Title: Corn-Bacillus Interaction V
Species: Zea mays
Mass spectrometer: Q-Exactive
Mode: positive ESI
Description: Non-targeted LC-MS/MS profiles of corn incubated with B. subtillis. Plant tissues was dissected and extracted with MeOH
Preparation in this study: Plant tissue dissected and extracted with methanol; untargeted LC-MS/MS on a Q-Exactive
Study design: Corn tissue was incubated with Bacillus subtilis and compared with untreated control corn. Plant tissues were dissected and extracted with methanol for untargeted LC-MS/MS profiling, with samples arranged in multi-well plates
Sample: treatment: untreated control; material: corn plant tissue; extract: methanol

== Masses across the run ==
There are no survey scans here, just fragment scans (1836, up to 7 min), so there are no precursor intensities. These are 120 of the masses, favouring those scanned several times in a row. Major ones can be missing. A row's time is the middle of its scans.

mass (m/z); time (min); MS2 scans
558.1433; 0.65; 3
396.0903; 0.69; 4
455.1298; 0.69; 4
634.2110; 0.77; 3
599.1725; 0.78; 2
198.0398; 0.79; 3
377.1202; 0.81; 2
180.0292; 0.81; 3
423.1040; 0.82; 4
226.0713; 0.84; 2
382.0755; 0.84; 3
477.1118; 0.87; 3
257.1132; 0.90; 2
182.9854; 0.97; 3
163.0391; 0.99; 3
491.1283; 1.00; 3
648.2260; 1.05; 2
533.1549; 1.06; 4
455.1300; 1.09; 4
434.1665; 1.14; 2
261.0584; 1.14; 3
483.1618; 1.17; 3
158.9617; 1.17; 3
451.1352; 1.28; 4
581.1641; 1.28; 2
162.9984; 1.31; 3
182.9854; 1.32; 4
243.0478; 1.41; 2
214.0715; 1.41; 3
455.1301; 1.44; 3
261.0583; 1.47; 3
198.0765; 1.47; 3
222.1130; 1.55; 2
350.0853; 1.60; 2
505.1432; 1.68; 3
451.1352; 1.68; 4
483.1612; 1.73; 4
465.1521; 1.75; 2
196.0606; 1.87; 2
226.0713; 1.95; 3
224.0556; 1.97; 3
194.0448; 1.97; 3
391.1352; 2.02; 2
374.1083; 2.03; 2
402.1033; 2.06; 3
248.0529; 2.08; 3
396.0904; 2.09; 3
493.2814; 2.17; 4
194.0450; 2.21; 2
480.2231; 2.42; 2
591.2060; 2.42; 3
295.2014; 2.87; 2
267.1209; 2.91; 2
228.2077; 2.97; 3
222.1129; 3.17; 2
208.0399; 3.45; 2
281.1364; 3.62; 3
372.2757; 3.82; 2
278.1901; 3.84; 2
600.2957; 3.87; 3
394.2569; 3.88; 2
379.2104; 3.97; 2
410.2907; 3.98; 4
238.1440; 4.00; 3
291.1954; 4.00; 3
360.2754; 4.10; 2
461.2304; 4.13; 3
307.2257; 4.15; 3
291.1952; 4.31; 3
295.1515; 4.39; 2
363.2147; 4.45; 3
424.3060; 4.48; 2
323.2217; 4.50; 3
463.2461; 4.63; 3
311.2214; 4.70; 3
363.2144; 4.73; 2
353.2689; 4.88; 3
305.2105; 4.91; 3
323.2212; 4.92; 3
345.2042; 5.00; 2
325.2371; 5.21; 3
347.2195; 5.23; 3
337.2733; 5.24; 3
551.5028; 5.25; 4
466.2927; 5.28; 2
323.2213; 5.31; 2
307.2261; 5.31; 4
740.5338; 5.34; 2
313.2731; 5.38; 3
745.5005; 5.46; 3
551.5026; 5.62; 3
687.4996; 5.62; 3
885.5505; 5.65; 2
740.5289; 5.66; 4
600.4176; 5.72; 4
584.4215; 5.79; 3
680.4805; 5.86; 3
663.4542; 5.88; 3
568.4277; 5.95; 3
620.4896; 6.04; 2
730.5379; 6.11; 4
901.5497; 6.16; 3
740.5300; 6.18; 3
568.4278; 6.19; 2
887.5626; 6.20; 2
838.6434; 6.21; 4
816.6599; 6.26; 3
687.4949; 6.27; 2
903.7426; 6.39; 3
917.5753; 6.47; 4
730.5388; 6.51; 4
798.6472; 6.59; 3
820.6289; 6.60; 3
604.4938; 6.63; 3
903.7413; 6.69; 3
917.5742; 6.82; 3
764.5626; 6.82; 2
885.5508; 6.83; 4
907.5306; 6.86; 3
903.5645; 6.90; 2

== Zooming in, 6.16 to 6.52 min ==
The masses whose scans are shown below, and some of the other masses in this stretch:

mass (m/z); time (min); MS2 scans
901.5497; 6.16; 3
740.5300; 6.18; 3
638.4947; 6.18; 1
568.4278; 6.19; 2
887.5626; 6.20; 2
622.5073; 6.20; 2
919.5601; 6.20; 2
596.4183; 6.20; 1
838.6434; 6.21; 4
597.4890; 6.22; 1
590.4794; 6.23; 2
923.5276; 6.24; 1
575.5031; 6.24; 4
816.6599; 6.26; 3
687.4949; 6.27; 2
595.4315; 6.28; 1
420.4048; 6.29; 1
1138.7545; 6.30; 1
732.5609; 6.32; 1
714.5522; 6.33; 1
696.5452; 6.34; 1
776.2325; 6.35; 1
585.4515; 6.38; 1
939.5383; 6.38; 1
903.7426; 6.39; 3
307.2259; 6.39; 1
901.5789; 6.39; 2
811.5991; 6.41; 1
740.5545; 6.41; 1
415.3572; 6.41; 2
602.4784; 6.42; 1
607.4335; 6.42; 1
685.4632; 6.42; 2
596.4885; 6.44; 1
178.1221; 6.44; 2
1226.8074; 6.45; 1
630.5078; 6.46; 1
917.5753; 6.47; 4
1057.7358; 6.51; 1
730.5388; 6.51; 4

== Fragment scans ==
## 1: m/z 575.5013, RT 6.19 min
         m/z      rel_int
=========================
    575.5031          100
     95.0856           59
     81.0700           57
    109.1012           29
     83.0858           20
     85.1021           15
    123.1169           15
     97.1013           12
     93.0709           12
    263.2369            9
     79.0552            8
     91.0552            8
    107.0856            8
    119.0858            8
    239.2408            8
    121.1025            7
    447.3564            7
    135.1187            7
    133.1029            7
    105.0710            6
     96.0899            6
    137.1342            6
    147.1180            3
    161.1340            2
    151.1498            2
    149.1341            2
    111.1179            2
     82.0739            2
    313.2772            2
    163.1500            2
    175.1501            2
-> Tentative formulas, best first: C37H67O4+, score 0.51. Top candidate: [M+H]+ of C37H66O4. If C37H67O4+: fragment formulas: 263.2369 C18H31O+, 147.1180 C11H15+, 123.1169 C9H15+, 119.0858 C9H11+, 109.1012 C8H13+, 107.0856 C8H11+, 105.0710 C8H9+, 97.1013 C7H13+, 95.0856 C7H11+, 93.0709 C7H9+, 91.0552 C7H7+, 85.1021 C6H13+, 83.0858 C6H11+, 81.0700 C6H9+, 79.0552 C6H7+.

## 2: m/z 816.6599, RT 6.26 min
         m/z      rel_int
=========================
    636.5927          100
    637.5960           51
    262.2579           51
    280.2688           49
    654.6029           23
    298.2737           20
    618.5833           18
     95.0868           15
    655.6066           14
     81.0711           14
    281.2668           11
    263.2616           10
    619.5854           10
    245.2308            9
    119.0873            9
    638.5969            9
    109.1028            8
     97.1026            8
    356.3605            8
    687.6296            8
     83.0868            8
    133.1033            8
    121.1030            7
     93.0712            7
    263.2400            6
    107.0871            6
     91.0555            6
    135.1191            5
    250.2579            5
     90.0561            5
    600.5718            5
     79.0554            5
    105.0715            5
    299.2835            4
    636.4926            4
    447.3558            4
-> C46H90NO10+; most likely C46H89NO10 as [M+H]+. No structure assigned. Confidence 0.85.
Peak formulas, by exact mass: m/z 687.6296 C45H83O4+; m/z 655.6066 C44H79O3+; m/z 654.6029 C40H80NO5+; m/z 637.5960 C44H77O2+; m/z 636.5927 C40H78NO4+; m/z 619.5854 C44H75O+; m/z 618.5833 C40H76NO3+; m/z 298.2737 C18H36NO2+; m/z 90.0561 C3H8NO2+; m/z 81.0711 C6H9+; m/z 79.0554 C6H7+

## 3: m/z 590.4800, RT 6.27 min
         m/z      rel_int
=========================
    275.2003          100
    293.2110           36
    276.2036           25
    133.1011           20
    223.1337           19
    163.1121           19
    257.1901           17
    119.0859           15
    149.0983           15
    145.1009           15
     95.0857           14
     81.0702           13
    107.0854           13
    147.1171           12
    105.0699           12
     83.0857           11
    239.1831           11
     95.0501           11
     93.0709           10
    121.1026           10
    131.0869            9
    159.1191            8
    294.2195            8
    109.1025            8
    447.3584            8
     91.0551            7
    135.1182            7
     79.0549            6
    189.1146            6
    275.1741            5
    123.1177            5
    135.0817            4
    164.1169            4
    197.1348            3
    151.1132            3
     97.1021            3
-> Best ion formula, uncertain: C36H64NO5+. This scan alone may not settle the call. Confidence 0.71.
Peak formulas, by exact mass: m/z 293.2110 C18H29O3+; m/z 275.2003 C18H27O2+; m/z 257.1901 C18H25O+; m/z 223.1337 C13H19O3+; m/z 163.1121 C11H15O+; m/z 147.1171 C11H15+; m/z 145.1009 C11H13+; m/z 133.1011 C10H13+; m/z 123.1177 C9H15+; m/z 119.0859 C9H11+; m/z 107.0854 C8H11+; m/z 105.0699 C8H9+; m/z 95.0857 C7H11+; m/z 95.0501 C6H7O+; m/z 93.0709 C7H9+; m/z 91.0551 C7H7+; m/z 83.0857 C6H11+; m/z 81.0702 C6H9+; m/z 79.0549 C6H7+

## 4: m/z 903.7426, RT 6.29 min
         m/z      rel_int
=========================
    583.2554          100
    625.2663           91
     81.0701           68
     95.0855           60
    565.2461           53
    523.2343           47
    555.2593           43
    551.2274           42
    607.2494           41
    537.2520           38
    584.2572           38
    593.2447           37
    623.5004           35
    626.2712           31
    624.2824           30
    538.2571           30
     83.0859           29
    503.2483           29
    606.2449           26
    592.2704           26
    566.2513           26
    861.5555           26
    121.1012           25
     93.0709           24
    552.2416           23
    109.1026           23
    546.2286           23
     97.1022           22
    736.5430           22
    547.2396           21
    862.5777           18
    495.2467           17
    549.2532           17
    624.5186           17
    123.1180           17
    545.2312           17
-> Best ion formula, uncertain: C57H100NaO6+. This scan alone may not settle the call. Much of the strong signal is not assigned to this ion.

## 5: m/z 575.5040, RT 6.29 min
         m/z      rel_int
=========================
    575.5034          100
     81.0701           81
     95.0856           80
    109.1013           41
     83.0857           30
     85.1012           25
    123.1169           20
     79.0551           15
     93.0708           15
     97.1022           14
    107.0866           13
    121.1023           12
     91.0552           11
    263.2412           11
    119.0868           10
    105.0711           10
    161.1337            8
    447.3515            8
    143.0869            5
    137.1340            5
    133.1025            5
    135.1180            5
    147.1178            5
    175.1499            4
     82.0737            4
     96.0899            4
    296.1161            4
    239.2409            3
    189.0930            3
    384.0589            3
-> Best ion formula, uncertain: C37H67O4+. The call may need more than this one scan. Confidence 0.68.
Peak formulas, by exact mass: m/z 575.5034 C37H67O4+ precursor; m/z 161.1337 C12H17+; m/z 147.1178 C11H15+; m/z 135.1180 C10H15+; m/z 123.1169 C9H15+; m/z 121.1023 C9H13+; m/z 109.1013 C8H13+; m/z 107.0866 C8H11+; m/z 97.1022 C7H13+; m/z 95.0856 C7H11+; m/z 93.0708 C7H9+; m/z 91.0552 C7H7+; m/z 85.1012 C6H13+; m/z 83.0857 C6H11+; m/z 81.0701 C6H9+; m/z 79.0551 C6H7+

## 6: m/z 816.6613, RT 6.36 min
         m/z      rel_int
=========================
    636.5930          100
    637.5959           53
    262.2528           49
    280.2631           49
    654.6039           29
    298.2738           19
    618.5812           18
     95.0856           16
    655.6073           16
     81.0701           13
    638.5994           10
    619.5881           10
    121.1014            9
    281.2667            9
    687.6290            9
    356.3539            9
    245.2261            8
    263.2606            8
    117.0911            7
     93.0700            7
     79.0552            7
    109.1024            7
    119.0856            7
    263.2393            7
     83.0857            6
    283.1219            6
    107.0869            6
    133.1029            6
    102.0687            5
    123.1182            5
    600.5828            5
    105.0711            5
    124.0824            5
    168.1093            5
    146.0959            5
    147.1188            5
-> C46H90NO10+; most likely C46H89NO10 as [M+H]+. No structure assigned. Confidence 0.84.
Peak formulas, by exact mass: m/z 687.6290 C45H83O4+; m/z 655.6073 C44H79O3+; m/z 654.6039 C40H80NO5+; m/z 637.5959 C44H77O2+; m/z 636.5930 C40H78NO4+; m/z 618.5812 C40H76NO3+; m/z 356.3539 C22H46NO2+; m/z 298.2738 C18H36NO2+; m/z 280.2631 C18H34NO+; m/z 262.2528 C18H32N+; m/z 245.2261 C18H29+; m/z 146.0959 C10H12N+; m/z 121.1014 C9H13+; m/z 119.0856 C9H11+; m/z 117.0911 C6H13O2+; m/z 109.1024 C8H13+; m/z 105.0711 C8H9+; m/z 95.0856 C7H11+; m/z 93.0700 C7H9+; m/z 83.0857 C6H11+; m/z 81.0701 C6H9+; m/z 79.0552 C6H7+

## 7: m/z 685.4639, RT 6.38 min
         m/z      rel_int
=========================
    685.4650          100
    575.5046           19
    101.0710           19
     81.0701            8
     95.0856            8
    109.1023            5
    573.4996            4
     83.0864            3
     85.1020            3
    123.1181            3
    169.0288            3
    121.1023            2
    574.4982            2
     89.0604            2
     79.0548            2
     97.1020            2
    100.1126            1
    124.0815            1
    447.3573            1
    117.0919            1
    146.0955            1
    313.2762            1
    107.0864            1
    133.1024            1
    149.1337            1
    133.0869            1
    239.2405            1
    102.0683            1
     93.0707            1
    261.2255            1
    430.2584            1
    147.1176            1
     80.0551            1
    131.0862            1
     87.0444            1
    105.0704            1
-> Fragments with one fitting formula: 149.1337 C11H17+, 133.1024 C10H13+, 133.0869 C6H13O3+, 121.1023 C9H13+, 117.0919 C6H13O2+, 109.1023 C8H13+, 107.0864 C8H11+, 101.0710 C4H9N2O+, 100.1126 C6H14N+, 97.1020 C7H13+, 95.0856 C7H11+, 89.0604 C4H9O2+, 85.1020 C6H13+, 83.0864 C6H11+, 81.0701 C6H9+, 79.0548 C6H7+.

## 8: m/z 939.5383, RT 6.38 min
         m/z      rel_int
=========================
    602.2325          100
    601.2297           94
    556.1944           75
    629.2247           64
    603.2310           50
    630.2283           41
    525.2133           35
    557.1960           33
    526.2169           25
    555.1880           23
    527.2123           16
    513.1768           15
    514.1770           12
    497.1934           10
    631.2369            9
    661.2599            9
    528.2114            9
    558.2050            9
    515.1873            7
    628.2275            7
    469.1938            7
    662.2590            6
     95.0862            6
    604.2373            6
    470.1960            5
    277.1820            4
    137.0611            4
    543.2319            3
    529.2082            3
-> Best ion formula, uncertain: C56H76KN4O6+. This ion alone may not settle the call. Confidence 0.70.
Peak formulas, by exact mass: m/z 662.2590 C37H41KN3O6+; m/z 630.2283 C37H37KNO6+; m/z 629.2247 C36H36KN3O5+•; m/z 601.2297 C37H33N2O6+; m/z 556.1944 C30H33KN2O6+•; m/z 555.1880 C30H32KN2O6+; m/z 527.2123 C33H32KN2O2+; m/z 526.2169 C34H33KNO2+; m/z 95.0862 C7H11+

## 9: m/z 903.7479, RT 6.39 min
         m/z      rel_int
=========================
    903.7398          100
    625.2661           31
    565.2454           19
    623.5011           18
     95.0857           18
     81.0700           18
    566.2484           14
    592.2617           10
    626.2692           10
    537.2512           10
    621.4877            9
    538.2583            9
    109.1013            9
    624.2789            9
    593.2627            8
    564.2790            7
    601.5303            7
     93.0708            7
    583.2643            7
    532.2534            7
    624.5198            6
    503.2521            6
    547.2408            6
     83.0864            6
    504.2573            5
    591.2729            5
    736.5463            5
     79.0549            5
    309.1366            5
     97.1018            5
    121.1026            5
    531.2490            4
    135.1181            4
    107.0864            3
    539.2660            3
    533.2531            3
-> Best ion formula, uncertain: C57H100NaO6+.

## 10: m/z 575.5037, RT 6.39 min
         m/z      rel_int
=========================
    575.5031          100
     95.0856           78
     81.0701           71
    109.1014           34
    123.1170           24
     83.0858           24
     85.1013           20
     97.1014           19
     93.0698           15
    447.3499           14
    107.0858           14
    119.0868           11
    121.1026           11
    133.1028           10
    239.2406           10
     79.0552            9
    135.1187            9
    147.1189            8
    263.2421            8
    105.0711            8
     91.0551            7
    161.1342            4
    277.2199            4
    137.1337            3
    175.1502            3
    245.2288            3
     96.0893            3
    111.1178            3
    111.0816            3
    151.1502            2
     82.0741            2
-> Fragments with one fitting formula: 123.1170 C9H15+, 109.1014 C8H13+, 107.0858 C8H11+, 97.1014 C7H13+, 95.0856 C7H11+, 93.0698 C7H9+, 91.0551 C7H7+, 85.1013 C6H13+, 83.0858 C6H11+, 81.0701 C6H9+, 79.0552 C6H7+.

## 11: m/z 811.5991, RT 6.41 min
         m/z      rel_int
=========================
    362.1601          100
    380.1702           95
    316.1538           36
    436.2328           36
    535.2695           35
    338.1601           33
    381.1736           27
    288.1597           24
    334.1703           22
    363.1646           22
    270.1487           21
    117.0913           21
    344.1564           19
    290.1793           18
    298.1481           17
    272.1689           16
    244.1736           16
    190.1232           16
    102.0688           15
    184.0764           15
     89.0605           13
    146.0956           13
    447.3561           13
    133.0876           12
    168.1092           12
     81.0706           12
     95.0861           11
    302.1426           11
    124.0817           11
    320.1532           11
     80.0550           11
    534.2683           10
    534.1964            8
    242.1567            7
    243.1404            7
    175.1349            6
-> Fragments with one fitting formula: 95.0861 C7H11+, 89.0605 C4H9O2+, 81.0706 C6H9+.

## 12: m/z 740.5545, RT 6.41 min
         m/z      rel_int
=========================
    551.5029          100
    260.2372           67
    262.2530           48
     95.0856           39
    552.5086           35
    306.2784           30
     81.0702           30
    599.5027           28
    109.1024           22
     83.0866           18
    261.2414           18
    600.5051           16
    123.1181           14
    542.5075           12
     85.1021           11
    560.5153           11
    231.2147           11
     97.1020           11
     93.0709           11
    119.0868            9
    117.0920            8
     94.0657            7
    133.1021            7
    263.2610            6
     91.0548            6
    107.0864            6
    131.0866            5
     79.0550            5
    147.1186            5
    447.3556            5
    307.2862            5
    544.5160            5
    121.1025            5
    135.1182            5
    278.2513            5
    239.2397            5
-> Fragments with one fitting formula: 133.1021 C10H13+, 131.0866 C10H11+, 117.0920 C6H13O2+, 109.1024 C8H13+, 107.0864 C8H11+, 97.1020 C7H13+, 95.0856 C7H11+, 94.0657 C6H8N+, 93.0709 C7H9+, 91.0548 C7H7+, 85.1021 C6H13+, 83.0866 C6H11+, 81.0702 C6H9+, 79.0550 C6H7+. Tentative formulas, best first: C42H79NO7P+, score 0.22.

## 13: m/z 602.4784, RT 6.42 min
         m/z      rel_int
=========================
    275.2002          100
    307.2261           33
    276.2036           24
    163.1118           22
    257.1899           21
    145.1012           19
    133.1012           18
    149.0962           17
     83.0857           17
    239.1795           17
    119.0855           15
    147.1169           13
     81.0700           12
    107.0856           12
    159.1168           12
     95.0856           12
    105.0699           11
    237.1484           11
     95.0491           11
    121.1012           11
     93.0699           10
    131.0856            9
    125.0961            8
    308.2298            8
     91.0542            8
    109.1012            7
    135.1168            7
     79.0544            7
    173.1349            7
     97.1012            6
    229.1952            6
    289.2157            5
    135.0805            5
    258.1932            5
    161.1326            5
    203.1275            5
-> Best ion formula, uncertain: C37H64NO5+. Confidence 0.56.
Peak formulas, by exact mass: m/z 307.2261 C19H31O3+; m/z 289.2157 C19H29O2+; m/z 275.2002 C18H27O2+; m/z 257.1899 C18H25O+; m/z 239.1795 C18H23+; m/z 237.1484 C14H21O3+; m/z 229.1952 C17H25+; m/z 203.1275 C10H19O4+; m/z 163.1118 C11H15O+; m/z 161.1326 C12H17+; m/z 159.1168 C12H15+; m/z 149.0962 C10H13O+; m/z 147.1169 C11H15+; m/z 145.1012 C11H13+; m/z 135.1168 C10H15+; m/z 135.0805 C9H11O+; m/z 133.1012 C10H13+; m/z 131.0856 C10H11+; m/z 125.0961 C8H13O+; m/z 121.1012 C9H13+; m/z 119.0855 C9H11+; m/z 109.1012 C8H13+; m/z 107.0856 C8H11+; m/z 105.0699 C8H9+; m/z 97.1012 C7H13+; m/z 95.0856 C7H11+; m/z 95.0491 C6H7O+; m/z 93.0699 C7H9+; m/z 91.0542 C7H7+; m/z 83.0857 C6H11+; m/z 81.0700 C6H9+; m/z 79.0544 C6H7+

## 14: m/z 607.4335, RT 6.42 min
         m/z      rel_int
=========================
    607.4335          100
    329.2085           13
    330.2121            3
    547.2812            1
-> Best ion formula, uncertain: C37H60NaO5+.
Peak formulas, by exact mass: m/z 607.4335 C37H60NaO5+ precursor; m/z 329.2085 C19H30NaO3+

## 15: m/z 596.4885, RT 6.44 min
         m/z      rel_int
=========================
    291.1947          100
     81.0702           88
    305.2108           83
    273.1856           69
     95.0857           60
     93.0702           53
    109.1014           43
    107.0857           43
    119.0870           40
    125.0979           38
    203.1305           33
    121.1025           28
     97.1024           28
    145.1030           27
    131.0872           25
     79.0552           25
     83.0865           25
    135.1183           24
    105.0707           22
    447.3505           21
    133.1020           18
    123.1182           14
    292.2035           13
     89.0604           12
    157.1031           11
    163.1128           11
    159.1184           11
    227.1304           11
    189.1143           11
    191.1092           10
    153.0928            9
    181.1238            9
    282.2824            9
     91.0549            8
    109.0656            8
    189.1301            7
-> Fragments with one fitting formula: 163.1128 C11H15O+, 133.1020 C10H13+, 109.1014 C8H13+, 109.0656 C7H9O+, 107.0857 C8H11+, 105.0707 C8H9+, 97.1024 C7H13+, 95.0857 C7H11+, 93.0702 C7H9+, 91.0549 C7H7+, 89.0604 C4H9O2+, 83.0865 C6H11+, 81.0702 C6H9+, 79.0552 C6H7+.

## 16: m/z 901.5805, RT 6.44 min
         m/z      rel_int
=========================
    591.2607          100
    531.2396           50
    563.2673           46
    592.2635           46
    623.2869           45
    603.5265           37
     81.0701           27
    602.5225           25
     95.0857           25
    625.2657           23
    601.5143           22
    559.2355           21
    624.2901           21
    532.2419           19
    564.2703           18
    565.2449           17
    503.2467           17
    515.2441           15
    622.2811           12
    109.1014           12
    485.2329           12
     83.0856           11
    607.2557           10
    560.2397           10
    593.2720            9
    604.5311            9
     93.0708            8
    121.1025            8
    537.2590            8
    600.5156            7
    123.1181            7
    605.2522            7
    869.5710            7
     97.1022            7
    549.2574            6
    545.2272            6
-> Best ion formula, uncertain: C56H77N4O6+. Confidence 0.74.
Peak formulas, by exact mass: m/z 623.2869 C36H39N4O6+; m/z 622.2811 C36H38N4O6+•; m/z 607.2557 C35H35N4O6+; m/z 603.5265 C41H67N2O+; m/z 600.5156 C42H66NO+; m/z 593.2720 C35H37N4O5+; m/z 591.2607 C35H35N4O5+; m/z 565.2449 C33H33N4O5+; m/z 563.2673 C34H35N4O4+; m/z 559.2355 C34H31N4O4+; m/z 531.2396 C33H31N4O3+; m/z 123.1181 C9H15+; m/z 109.1014 C8H13+; m/z 97.1022 C7H13+; m/z 95.0857 C7H11+; m/z 93.0708 C7H9+; m/z 83.0856 C6H11+; m/z 81.0701 C6H9+
Structure candidates for C56H76N4O6 [M+H]+, most likely first: C=CC1=C(C)C2=NC1=CC1=NC(=CC3=C(C)C4=C(O)C(OC)(C(=O)OC)C(=C5NC(=C2)C(C)C5CCC(=O)OCC=C(C)CCCC(C)CCCC(C)CCCC(C)C)C4=N3)C(CC)=C1C, p=19%; none of these, p=81%

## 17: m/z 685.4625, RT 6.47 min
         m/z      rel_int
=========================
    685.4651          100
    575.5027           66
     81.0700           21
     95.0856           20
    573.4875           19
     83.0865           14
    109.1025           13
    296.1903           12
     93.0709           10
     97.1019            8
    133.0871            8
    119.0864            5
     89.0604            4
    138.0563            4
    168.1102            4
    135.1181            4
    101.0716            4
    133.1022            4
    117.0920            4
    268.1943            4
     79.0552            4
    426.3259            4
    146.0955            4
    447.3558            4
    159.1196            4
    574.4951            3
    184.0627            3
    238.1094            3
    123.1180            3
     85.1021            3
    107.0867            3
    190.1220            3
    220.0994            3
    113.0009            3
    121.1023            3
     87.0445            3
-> Fragments with one fitting formula: 135.1181 C10H15+, 133.1022 C10H13+, 123.1180 C9H15+, 119.0864 C9H11+, 117.0920 C6H13O2+, 101.0716 C4H9N2O+, 97.1019 C7H13+, 95.0856 C7H11+, 93.0709 C7H9+, 89.0604 C4H9O2+, 85.1021 C6H13+, 83.0865 C6H11+, 81.0700 C6H9+, 79.0552 C6H7+.

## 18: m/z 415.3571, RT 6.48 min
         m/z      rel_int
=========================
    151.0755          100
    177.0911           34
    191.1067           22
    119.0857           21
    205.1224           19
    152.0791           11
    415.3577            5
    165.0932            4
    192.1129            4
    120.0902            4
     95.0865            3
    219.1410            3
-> Best ion formula, uncertain: C28H47O2+. Confidence 0.87. Likely class: Prenol lipids.
Peak formulas, by exact mass: m/z 415.3577 C28H47O2+ precursor; m/z 205.1224 C13H17O2+; m/z 191.1067 C12H15O2+; m/z 177.0911 C11H13O2+; m/z 151.0755 C9H11O2+; m/z 119.0857 C9H11+
Structure candidates for C28H46O2 [M+H]+, most likely first: CC(C)=CCCC(C)CCCC(C)CCCC1(C)CCc2cc(O)c(C)c(C)c2O1, p=28%; CC(C)=CCCC(C)CCCC(C)CCCC1(C)CCc2c(C)c(O)cc(C)c2O1, p=13%; none of these, p=59%

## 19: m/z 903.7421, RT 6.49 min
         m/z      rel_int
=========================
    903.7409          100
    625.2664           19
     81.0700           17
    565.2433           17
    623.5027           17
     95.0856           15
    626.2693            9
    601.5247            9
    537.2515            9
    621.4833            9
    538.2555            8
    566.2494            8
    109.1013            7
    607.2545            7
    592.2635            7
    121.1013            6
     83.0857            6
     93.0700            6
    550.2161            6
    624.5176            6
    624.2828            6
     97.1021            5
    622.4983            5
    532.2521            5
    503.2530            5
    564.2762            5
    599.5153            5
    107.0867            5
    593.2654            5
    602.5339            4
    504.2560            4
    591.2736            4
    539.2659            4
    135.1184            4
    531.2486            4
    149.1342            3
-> Best ion formula, uncertain: C57H100NaO6+.

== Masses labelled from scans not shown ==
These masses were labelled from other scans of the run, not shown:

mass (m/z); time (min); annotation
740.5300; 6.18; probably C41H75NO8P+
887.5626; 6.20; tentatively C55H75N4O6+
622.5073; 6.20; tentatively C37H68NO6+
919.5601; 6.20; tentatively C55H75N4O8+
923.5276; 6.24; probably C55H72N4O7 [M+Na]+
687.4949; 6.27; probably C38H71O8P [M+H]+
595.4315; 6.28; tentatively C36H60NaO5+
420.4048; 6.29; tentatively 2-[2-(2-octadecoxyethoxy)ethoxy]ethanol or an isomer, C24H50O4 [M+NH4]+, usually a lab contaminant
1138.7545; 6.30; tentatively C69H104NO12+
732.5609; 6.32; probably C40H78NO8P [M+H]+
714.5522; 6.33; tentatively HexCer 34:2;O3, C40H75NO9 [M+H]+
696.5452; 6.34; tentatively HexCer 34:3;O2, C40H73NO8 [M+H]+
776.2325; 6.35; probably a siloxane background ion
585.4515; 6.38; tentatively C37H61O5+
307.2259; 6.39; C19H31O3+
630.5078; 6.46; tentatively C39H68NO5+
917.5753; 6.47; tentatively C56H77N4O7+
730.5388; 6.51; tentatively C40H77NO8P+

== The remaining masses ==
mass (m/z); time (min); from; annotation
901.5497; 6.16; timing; probably [M+H]+ of the molecule that gives 923.5276 (C55H72N4O7)
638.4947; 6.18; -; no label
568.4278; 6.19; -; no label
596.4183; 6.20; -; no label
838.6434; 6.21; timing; probably [M+Na]+ of the molecule that gives 816.6599 (C46H89NO10)
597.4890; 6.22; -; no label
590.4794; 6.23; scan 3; tentatively C36H64NO5+
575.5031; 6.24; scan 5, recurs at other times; tentatively C37H67O4+ (perhaps background, or a peak's tail)
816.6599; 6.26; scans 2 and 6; probably C46H89NO10 [M+H]+
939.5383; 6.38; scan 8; tentatively C56H76KN4O6+
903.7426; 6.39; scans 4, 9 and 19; tentatively C57H100NaO6+ (the spectrum may be mixed)
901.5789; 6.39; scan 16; tentatively C56H77N4O6+
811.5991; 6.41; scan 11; no label
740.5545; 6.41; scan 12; no label
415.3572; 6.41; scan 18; tentatively C28H47O2+
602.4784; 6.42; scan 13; tentatively C37H64NO5+
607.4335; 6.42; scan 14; tentatively C37H60NaO5+
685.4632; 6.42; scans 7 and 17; no label
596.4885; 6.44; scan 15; no label
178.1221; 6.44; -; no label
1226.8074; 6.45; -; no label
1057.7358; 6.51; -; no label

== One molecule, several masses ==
- At 6.24 min, 2 masses probably come from one molecule, C55H72N4O7: 923.5276 [M+Na]+ and 901.5497 [M+H]+.
- At 6.26 min, 2 masses probably come from one molecule, C46H89NO10: 816.6599 [M+H]+ and 838.6434 [M+Na]+.